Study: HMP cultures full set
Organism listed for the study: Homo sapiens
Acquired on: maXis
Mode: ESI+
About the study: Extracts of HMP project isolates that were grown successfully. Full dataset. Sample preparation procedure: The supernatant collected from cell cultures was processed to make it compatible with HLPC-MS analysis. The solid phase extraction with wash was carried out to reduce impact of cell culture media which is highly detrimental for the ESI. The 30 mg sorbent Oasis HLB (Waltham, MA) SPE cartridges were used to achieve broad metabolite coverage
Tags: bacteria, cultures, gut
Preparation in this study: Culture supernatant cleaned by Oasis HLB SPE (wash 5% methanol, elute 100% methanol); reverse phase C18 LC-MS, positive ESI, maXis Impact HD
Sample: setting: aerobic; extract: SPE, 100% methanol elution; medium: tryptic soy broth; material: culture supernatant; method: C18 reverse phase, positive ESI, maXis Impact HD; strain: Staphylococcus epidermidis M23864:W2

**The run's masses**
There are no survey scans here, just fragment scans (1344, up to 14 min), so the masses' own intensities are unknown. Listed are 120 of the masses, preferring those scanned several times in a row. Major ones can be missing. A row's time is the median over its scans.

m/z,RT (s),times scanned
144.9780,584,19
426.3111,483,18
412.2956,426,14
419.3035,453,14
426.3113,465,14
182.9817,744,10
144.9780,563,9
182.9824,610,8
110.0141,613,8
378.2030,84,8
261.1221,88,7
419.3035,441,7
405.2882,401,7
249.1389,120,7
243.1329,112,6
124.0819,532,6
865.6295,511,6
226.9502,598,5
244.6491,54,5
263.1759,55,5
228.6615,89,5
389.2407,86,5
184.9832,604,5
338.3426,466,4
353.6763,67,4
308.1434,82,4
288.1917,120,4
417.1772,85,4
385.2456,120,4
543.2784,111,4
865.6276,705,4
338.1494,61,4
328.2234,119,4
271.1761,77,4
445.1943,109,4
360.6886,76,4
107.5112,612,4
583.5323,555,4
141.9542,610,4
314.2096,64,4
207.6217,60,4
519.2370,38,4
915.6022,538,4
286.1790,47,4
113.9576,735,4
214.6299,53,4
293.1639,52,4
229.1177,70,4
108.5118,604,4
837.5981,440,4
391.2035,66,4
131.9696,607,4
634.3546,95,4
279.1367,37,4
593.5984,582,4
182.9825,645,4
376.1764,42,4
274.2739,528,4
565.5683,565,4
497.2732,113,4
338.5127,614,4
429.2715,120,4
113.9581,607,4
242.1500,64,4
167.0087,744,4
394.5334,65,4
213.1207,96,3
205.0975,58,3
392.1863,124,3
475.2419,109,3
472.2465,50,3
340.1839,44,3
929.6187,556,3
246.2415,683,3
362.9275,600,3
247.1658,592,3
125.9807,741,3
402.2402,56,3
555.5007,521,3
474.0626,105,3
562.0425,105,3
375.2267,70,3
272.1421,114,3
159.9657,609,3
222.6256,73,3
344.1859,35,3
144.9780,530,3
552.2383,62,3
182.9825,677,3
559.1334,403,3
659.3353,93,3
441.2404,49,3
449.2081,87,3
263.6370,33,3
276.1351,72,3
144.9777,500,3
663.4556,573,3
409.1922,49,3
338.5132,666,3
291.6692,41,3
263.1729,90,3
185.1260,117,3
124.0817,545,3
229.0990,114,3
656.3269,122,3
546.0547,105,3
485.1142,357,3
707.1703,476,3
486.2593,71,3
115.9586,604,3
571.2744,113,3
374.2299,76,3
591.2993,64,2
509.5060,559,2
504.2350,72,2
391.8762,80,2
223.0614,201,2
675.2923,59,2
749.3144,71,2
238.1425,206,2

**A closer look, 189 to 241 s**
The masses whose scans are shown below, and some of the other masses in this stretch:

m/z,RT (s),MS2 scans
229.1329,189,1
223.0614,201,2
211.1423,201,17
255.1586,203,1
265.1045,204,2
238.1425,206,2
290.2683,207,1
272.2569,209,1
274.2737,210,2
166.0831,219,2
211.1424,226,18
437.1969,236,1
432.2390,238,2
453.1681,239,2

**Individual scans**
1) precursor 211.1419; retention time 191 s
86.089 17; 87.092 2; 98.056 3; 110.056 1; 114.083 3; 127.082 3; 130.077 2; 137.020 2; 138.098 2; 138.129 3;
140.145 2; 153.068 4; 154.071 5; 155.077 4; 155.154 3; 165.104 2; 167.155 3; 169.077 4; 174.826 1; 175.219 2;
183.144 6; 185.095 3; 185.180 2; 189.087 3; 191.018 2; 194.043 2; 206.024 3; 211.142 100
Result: By mass alone: 155.154 C9H19N2+.

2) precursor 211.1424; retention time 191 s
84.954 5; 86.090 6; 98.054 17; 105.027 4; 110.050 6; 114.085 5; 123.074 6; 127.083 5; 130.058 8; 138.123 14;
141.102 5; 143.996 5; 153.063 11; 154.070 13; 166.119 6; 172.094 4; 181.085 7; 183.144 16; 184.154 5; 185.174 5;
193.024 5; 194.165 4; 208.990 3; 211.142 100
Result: Neutral losses: CH3NO to 166.119. The ion is C11H19N2O2+. This scan alone may not settle the call.

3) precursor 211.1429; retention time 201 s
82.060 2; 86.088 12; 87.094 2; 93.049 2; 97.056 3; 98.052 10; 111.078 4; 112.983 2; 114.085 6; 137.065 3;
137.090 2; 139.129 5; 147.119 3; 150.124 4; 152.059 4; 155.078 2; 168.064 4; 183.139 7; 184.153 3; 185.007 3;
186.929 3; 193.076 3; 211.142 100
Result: Tentative composition C11H19N2O2+. This scan alone may not settle the call.

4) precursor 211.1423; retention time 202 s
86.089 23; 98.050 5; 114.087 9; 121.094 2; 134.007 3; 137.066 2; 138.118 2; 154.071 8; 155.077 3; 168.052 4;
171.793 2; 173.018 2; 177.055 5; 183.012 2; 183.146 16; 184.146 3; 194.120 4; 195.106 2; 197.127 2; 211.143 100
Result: Tentative composition C11H19N2O2+. This scan alone may not settle the call.

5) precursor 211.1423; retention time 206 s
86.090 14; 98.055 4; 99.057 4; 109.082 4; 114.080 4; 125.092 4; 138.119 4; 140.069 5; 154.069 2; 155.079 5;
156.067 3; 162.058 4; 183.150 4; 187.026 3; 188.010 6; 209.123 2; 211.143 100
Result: Neutral losses: C4H8 to 155.079. Tentative composition C11H19N2O2+. This scan alone may not settle the call.

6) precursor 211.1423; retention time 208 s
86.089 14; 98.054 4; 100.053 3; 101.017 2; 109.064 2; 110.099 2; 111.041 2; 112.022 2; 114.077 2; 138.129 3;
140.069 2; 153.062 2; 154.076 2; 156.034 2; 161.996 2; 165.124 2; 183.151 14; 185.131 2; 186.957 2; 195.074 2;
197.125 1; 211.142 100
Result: Tentative composition C11H19N2O2+. This scan alone may not settle the call.

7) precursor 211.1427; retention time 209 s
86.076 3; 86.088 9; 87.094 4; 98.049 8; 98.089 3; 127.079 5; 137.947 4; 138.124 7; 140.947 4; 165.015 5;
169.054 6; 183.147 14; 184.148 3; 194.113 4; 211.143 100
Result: Neutral losses: CO to 183.147. Tentative composition C11H19N2O2+. This scan alone may not settle the call.

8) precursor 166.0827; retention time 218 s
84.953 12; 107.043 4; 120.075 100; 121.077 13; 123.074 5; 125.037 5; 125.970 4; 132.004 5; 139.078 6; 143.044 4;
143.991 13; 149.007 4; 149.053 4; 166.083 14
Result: Tentative formulas, best first: C4H12N3O4+ 0.26.

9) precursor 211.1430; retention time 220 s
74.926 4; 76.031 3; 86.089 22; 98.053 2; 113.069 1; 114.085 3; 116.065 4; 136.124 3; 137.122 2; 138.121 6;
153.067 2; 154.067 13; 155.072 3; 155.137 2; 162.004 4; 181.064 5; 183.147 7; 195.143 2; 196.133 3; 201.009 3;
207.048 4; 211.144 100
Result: Neutral losses: CO to 183.147. The ion is C11H19N2O2+. This scan alone may not settle the call.

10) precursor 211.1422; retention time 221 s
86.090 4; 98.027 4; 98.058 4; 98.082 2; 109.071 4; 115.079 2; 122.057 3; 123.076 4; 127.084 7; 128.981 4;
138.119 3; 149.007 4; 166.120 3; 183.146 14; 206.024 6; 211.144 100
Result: Neutral losses: CO to 183.146, CH3NO to 166.120. Tentative composition C11H19N2O2+. This scan alone may not settle the call.

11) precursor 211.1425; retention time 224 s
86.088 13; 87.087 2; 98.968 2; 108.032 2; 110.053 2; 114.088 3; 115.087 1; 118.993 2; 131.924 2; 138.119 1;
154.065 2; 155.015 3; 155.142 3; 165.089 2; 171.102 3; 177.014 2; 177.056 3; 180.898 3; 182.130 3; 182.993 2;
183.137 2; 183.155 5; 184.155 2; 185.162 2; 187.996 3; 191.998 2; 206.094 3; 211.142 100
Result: Tentative composition C11H19N2O2+. This scan alone may not settle the call.

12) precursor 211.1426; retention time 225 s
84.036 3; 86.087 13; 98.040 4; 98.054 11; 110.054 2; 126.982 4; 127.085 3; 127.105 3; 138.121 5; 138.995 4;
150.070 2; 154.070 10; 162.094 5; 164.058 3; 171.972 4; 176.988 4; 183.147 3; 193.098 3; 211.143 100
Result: Neutral losses: CO to 183.147. Tentative composition C11H19N2O2+. This scan alone may not settle the call.

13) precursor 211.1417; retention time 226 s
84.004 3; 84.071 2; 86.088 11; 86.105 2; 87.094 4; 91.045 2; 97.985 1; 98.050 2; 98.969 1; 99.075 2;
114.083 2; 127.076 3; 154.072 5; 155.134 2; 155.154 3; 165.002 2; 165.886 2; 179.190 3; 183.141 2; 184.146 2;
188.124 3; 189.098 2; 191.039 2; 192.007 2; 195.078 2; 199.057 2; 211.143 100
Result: By mass alone: 155.154 C9H19N2+.

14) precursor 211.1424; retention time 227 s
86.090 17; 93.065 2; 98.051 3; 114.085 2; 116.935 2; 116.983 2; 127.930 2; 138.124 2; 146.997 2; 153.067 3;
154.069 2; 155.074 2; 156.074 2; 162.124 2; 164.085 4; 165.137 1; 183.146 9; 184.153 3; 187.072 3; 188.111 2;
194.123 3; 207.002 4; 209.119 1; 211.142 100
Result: Neutral losses: CO to 183.146. The ion is C11H19N2O2+. This scan alone may not settle the call.

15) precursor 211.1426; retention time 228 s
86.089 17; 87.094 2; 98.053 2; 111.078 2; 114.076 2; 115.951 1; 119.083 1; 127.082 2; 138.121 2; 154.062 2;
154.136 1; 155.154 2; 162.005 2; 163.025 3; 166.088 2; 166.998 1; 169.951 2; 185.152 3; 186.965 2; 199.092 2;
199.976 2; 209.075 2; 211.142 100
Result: The ion is C11H19N2O2+. This scan alone may not settle the call.

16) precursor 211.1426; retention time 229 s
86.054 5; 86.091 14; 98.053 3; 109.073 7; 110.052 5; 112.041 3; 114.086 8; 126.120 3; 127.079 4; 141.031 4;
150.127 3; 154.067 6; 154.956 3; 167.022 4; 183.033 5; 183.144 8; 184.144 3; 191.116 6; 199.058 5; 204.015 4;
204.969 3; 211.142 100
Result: The ion is C11H19N2O2+. This scan alone may not settle the call.

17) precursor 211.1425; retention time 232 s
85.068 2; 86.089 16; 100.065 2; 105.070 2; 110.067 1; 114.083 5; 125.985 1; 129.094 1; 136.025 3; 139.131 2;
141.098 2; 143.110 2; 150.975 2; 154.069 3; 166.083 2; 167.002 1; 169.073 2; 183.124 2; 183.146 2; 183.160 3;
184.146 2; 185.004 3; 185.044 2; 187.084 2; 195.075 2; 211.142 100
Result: The ion is C11H19N2O2+. This scan alone may not settle the call.

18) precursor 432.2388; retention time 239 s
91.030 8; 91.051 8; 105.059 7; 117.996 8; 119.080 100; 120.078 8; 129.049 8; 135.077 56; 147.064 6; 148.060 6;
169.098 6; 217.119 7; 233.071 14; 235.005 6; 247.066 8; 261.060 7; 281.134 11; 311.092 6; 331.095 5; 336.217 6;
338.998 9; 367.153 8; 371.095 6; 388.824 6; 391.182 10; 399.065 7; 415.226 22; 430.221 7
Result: Assigned product ions: 336.217 C19H30NO4+, 148.060 C5H10NO4+, 147.064 C6H11O4+. Tentative composition C24H34NO6+. Some main peaks are unassigned, so the spectrum may be mixed.

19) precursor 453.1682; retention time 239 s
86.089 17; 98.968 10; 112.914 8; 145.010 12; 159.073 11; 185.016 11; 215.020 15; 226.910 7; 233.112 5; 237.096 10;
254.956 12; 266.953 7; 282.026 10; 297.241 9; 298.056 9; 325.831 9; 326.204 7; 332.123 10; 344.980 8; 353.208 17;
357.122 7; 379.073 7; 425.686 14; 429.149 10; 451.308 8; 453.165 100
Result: Tentative composition C24H30KO6+. This ion alone may not settle the call.

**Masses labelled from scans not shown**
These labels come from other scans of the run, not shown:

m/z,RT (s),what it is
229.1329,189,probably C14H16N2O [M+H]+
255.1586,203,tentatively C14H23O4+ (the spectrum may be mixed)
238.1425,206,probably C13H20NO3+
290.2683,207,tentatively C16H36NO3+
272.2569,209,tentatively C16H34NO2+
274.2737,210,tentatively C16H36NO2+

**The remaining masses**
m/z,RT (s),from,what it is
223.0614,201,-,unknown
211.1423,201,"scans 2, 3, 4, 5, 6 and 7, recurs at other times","probably C11H19N2O2+ (perhaps background, or a peak's tail)"
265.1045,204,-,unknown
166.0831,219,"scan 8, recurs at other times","unknown (perhaps background, or a peak's tail)"
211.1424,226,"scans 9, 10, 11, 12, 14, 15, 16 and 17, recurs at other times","probably C11H19N2O2+ (perhaps background, or a peak's tail)"
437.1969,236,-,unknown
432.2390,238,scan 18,tentatively C24H34NO6+ (the spectrum may be mixed)
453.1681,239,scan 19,tentatively C24H30KO6+